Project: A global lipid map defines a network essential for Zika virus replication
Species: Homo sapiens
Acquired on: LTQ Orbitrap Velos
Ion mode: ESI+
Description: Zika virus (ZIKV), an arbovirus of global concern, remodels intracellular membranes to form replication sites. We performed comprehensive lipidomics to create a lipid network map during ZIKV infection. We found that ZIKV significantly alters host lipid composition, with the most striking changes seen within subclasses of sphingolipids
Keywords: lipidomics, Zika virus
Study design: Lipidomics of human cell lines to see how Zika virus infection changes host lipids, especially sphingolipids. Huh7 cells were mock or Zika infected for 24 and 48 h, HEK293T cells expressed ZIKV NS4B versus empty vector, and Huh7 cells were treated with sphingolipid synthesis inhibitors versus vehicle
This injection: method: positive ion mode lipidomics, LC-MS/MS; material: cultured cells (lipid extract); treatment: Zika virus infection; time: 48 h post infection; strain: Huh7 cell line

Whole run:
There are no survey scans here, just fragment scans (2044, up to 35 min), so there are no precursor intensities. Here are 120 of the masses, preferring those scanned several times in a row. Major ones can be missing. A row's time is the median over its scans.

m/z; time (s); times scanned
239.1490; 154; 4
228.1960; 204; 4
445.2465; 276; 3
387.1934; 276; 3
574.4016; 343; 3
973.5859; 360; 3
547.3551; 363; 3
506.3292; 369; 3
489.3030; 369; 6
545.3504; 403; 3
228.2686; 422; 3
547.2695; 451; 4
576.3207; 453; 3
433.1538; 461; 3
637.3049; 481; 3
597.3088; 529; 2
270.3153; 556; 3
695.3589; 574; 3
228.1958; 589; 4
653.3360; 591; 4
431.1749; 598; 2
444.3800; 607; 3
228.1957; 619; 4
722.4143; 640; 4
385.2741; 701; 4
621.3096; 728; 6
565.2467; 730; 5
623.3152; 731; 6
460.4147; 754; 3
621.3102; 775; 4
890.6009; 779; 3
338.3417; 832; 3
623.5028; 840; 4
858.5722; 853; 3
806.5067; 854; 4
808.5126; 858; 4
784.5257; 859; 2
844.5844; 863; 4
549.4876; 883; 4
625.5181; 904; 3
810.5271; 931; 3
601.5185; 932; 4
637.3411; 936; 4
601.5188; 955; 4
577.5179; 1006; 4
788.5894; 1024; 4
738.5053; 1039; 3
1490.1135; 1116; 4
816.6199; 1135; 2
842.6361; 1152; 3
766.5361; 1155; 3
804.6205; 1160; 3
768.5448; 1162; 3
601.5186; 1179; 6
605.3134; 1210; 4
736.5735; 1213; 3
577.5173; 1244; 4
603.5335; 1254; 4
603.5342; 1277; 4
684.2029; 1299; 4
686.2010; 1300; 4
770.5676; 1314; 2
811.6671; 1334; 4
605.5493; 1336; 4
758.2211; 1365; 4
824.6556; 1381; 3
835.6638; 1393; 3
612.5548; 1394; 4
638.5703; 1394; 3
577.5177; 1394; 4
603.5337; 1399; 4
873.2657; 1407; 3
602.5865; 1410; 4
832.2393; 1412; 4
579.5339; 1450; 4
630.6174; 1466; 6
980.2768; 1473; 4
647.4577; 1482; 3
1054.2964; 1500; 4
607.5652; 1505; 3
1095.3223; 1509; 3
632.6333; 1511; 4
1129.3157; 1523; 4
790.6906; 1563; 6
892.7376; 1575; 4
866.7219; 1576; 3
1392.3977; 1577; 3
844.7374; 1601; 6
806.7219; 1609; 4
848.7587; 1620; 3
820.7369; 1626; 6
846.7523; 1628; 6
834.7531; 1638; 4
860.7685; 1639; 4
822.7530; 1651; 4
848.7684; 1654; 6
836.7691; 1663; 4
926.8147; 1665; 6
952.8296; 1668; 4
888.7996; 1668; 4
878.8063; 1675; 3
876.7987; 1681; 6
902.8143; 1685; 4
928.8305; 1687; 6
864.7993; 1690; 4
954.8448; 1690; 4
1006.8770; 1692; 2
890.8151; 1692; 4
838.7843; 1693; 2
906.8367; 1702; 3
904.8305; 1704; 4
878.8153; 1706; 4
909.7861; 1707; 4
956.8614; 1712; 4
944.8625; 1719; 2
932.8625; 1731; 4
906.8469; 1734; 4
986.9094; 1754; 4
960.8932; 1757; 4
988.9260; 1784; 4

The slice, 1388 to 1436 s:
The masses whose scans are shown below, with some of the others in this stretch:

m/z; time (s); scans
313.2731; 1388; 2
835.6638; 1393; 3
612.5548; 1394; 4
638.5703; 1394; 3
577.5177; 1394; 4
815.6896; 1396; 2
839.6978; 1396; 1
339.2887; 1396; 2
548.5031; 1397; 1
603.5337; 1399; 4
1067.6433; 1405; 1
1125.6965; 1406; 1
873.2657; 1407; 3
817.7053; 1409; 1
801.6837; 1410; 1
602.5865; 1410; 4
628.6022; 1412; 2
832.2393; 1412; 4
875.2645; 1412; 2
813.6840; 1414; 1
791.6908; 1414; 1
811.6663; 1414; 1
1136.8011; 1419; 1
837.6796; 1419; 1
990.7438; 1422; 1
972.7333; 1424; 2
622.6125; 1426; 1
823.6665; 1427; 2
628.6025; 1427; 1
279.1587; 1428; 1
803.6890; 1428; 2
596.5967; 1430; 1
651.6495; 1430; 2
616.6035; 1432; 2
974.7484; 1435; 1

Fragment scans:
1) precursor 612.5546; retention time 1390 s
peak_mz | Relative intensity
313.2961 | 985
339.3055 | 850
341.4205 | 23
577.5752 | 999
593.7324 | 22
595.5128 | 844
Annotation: Composition C37H74NO5+; not identified further. A better scan would help confirm this.

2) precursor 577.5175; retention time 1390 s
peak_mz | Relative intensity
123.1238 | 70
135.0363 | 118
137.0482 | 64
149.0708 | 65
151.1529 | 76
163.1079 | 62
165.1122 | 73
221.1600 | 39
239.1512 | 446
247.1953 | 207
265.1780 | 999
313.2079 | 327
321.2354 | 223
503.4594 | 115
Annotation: Composition C37H69O4+; not identified further. A better scan would help confirm this.

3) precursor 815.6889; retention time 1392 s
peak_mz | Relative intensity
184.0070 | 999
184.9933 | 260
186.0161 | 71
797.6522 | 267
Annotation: Tentatively the lipid SM 42:2;O2 (C47H93N2O6P, [M+H]+). What was isolated is the M+2 isotope of that ion. (p = 0.58)

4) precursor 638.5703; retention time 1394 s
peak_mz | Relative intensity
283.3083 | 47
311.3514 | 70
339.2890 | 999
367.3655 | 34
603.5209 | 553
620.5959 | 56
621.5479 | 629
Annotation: Likely formula C39H72O5 ([M+NH4]+, ion C39H76NO5+).

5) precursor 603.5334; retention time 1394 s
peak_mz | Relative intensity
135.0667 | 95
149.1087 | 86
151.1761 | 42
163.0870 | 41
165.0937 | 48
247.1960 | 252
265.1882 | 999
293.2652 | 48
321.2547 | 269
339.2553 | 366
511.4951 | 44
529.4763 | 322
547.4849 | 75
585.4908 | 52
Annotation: Composition C39H71O4+; not identified further. A better scan would help confirm this.

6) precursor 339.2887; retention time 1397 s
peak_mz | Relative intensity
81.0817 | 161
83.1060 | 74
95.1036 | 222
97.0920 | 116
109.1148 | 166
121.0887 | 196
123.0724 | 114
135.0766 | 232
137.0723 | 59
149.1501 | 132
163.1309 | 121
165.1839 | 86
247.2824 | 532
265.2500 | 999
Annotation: Composition C21H39O3+; not identified further. A better scan would help confirm this. Much of the strong signal is not assigned to this ion.

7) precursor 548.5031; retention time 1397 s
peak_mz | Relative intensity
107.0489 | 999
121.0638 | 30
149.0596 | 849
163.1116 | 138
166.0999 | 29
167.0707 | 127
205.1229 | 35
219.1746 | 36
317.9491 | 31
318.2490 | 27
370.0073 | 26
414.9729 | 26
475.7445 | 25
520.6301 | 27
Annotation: [M+NH4]+ of C35H62O3; probably Irganox 1076, CCCCCCCCCCCCCCCCCCOC(=O)CCc1cc(C(C)(C)C)c(O)c(C(C)(C)C)c1 or a near isomer. (p = 0.81).
Peak formulas, by exact mass: 167.0707: C9H11O3+; 163.1116: C11H15O+; 149.0596: C9H9O2+; 107.0489: C7H7O+

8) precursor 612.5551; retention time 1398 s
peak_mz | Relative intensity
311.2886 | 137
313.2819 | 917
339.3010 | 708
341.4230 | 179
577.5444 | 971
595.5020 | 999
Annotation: Composition C37H74NO5+; not identified further.

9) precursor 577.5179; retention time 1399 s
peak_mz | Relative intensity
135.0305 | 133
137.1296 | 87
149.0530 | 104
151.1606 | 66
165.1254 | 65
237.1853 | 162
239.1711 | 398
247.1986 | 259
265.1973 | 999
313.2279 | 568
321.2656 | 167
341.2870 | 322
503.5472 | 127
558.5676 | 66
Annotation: Composition C37H69O4+; not identified further. A better scan would help confirm this.

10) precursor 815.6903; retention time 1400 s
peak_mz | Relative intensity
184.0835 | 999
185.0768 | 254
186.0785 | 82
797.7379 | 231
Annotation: Ion formula probably C47H94N2O6P+. What was isolated is the M+2 isotope of that ion. (p = 0.51)

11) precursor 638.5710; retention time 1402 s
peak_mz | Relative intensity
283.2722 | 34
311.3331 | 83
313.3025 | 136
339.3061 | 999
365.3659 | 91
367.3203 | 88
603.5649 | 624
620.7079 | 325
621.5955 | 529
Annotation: Composition C39H76NO5+; not identified further. A better scan would help confirm this. Much of the strong signal is not assigned to this ion.

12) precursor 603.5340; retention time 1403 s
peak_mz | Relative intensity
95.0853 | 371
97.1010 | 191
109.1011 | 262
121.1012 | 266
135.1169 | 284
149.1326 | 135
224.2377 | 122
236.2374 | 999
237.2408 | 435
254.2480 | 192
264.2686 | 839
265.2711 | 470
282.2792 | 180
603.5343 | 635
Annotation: Ion formula probably C39H71O4+. A better scan would help confirm this. Much of the strong signal is not assigned to this ion.

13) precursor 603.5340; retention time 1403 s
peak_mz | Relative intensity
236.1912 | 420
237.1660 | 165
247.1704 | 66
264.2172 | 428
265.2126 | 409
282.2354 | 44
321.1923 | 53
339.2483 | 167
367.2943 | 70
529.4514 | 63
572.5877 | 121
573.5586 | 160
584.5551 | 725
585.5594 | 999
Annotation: Ion formula probably C39H71O4+. Much of the strong signal is not assigned to this ion.

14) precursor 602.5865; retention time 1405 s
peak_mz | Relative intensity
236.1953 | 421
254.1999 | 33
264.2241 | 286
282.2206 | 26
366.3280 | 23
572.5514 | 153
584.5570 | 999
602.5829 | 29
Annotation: Composition C40H76NO2+; not identified further. A better scan would help confirm this.

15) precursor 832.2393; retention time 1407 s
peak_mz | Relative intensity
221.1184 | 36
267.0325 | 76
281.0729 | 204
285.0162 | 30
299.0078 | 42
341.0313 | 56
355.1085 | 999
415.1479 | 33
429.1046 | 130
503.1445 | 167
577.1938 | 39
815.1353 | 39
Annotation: Likely siloxane background ion. A better scan would help confirm this. (p = 0.93)

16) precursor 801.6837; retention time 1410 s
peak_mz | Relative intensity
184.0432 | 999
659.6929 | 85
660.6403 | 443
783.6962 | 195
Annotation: Probably PE-Cer 44:1;O2, C46H93N2O6P, as [M+H]+. A better scan would help confirm this. (p = 0.77).
Peak formulas, by exact mass: 660.6403: C40H87NO3P+

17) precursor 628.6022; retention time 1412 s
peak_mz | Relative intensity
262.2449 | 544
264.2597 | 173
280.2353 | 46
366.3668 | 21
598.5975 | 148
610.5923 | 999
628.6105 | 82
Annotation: Likely formula C42H79NO3 ([M+H-H2O]+, ion C42H78NO2+). (p = 0.81).
Peak formulas, by exact mass: 610.5923: C42H76NO+ (H2O lost)

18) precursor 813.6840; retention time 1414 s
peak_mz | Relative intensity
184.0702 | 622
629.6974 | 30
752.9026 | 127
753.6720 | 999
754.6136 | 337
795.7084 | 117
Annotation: Ion formula probably C47H94N2O6P+.

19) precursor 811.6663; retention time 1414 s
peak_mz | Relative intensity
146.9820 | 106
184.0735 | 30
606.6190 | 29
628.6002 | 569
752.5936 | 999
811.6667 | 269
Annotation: Probably SM 40:0;O2, C45H93N2O6P, as [M+Na]+. (p = 0.77).
Peak formulas, by exact mass: 811.6667: C45H93N2NaO6P+ (precursor); 752.5936: C42H84NNaO6P+ (C3H9N lost); 146.9820: C2H5NaO4P+

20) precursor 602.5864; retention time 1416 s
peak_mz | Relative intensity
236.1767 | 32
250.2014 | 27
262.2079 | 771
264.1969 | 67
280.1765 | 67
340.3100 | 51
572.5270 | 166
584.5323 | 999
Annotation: Likely inorganic or metal-containing ion. (p = 0.80)

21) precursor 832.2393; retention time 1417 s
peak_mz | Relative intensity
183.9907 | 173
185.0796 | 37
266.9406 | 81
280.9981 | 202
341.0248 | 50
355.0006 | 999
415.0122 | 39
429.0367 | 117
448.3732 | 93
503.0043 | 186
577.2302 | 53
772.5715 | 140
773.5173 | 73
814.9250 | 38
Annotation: Likely siloxane background ion. A better scan would help confirm this. (p = 0.93)

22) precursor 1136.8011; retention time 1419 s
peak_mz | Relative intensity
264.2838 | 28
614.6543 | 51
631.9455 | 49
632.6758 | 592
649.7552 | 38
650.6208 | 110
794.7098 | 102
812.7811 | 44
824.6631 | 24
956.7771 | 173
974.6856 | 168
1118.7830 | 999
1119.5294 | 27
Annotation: Ion formula probably C60H114NO18+. A better scan would help confirm this.

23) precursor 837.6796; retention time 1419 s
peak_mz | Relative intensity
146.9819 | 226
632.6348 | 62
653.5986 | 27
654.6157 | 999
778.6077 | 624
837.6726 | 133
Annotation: Probably SM 42:1;O2, C47H95N2O6P, as [M+Na]+. (p = 0.83).
Peak formulas, by exact mass: 837.6726: C47H95N2NaO6P+ (precursor); 778.6077: C44H86NNaO6P+ (C3H9N lost); 632.6348: C42H82NO2+; 146.9819: C2H5NaO4P+

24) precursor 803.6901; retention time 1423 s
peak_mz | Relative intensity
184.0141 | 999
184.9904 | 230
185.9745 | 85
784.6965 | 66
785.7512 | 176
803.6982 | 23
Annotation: Ion formula probably C46H94N2O6P+. What was isolated is the M+2 isotope of that ion.

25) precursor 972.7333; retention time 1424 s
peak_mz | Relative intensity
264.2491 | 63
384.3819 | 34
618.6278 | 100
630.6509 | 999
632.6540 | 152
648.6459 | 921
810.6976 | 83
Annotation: Ion formula probably C54H102NO13+. A better scan would help confirm this.

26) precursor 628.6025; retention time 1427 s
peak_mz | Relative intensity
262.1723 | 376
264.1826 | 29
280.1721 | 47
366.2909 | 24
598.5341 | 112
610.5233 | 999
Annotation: Ion formula probably C42H78NO2+. A better scan would help confirm this. Much of the strong signal is not assigned to this ion.

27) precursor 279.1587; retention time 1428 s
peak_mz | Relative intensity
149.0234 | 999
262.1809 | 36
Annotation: Likely formula C16H22O4 ([M+H]+, ion C16H23O4+). (p = 0.77). Class: Benzene and substituted derivatives.
Peak formulas, by exact mass: 149.0234: C8H5O3+
Ranked candidates for C16H22O4 [M+H]+: Dibutyl phthalate, CCCCOC(=O)c1ccccc1C(=O)OCCCC: 27%; Diisobutyl phthalate, CC(C)COC(=O)c1ccccc1C(=O)OCC(C)C: 7%; Octyl hydrogen phthalate, CCCCCCCCOC(=O)c1ccccc1C(=O)O: 6%; none of these: 60%

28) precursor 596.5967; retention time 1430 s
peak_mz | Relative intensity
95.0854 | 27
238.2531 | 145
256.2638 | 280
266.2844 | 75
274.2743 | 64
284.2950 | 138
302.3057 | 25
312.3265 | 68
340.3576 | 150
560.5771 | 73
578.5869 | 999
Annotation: Probably Cer 38:0;O2, C38H77NO3, as [M+H]+. (p = 0.82).
Peak formulas, by exact mass: 578.5869: C38H76NO2+ (H2O lost); 560.5771: C38H74NO+ (2 H2O lost); 340.3576: C22H46NO+; 312.3265: C20H42NO+; 284.2950: C18H38NO+; 274.2743: C16H36NO2+; 266.2844: C18H36N+; 256.2638: C16H34NO+; 238.2531: C16H32N+

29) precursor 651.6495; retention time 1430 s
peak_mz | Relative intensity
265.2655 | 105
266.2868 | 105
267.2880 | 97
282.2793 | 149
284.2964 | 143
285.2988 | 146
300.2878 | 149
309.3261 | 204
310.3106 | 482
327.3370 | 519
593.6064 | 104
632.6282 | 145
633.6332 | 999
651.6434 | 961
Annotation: Likely inorganic or metal-containing ion. A better scan would help confirm this. (p = 0.78)

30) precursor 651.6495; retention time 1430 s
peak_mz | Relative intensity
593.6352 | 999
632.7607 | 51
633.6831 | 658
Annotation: Likely inorganic or metal-containing ion. (p = 0.80)

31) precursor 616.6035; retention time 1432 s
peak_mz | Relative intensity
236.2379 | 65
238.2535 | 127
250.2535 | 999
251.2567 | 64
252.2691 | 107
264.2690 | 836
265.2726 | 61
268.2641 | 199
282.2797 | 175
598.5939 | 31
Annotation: Cer 41:2;O2, C41H79NO3, [M+H-H2O]+; ceramide by its class-specific fragments.
Peak formulas, by exact mass: 282.2797: C18H36NO+; 268.2641: C17H34NO+; 264.2690: C18H34N+; 252.2691: C17H34N+; 250.2535: C17H32N+; 238.2535: C16H32N+; 236.2379: C16H30N+

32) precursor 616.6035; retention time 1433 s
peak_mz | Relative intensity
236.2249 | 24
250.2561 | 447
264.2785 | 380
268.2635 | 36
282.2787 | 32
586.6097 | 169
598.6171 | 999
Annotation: Composition C41H78NO2+; not identified further. A better scan would help confirm this. Much of the strong signal is not assigned to this ion.

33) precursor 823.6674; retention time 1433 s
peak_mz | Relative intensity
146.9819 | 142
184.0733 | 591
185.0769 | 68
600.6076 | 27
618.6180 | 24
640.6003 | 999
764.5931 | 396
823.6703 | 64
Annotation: Probably SM 41:1;O2, C46H93N2O6P, as [M+Na]+. (p = 0.88).
Peak formulas, by exact mass: 823.6703: C46H93N2NaO6P+ (precursor); 764.5931: C43H84NNaO6P+ (C3H9N lost); 146.9819: C2H5NaO4P+

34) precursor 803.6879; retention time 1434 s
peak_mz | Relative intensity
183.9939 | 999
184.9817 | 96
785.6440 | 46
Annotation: Ion formula probably C46H94N2O6P+. What was isolated is the M+2 isotope of that ion.

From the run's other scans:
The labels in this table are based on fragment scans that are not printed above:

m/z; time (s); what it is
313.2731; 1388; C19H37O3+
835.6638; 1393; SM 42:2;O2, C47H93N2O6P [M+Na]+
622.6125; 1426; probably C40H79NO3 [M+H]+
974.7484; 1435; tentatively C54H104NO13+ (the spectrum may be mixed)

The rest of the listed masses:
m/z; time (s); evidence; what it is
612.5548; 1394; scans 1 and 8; probably C37H74NO5+
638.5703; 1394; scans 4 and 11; probably C39H72O5 [M+NH4]+
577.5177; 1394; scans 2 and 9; probably C37H69O4+
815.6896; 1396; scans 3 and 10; perhaps an isotope peak of C47H94N2O6P+
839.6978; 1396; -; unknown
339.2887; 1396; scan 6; probably C21H39O3+ (the spectrum may be mixed)
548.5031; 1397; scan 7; likely Irganox 1076 or an isomer, C35H62O3 [M+NH4]+, usually a lab contaminant
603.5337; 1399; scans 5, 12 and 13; probably C39H71O4+
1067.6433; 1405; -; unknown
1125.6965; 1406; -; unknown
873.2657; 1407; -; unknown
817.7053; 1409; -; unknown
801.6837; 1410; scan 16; likely PE-Cer 44:1;O2, C46H93N2O6P [M+H]+
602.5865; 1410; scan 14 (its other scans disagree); probably C40H76NO2+
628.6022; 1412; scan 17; probably C42H79NO3 [M+H-H2O]+
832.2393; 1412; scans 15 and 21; probably a siloxane background ion
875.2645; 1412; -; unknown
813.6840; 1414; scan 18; tentatively C47H94N2O6P+
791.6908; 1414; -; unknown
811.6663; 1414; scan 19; likely SM 40:0;O2, C45H93N2O6P [M+Na]+
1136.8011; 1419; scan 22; tentatively C60H114NO18+
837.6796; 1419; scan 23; likely SM 42:1;O2, C47H95N2O6P [M+Na]+
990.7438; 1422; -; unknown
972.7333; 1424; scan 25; tentatively C54H102NO13+
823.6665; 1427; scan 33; likely SM 41:1;O2, C46H93N2O6P [M+Na]+
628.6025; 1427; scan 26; tentatively C42H78NO2+ (the spectrum may be mixed)
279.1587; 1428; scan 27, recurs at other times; probably C16H22O4 [M+H]+ (perhaps background, or a peak's tail)
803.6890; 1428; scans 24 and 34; perhaps an isotope peak of C46H94N2O6P+
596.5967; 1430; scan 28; likely Cer 38:0;O2, C38H77NO3 [M+H]+
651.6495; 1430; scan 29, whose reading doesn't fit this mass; unknown
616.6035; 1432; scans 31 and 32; Cer 41:2;O2, C41H79NO3 [M+H-H2O]+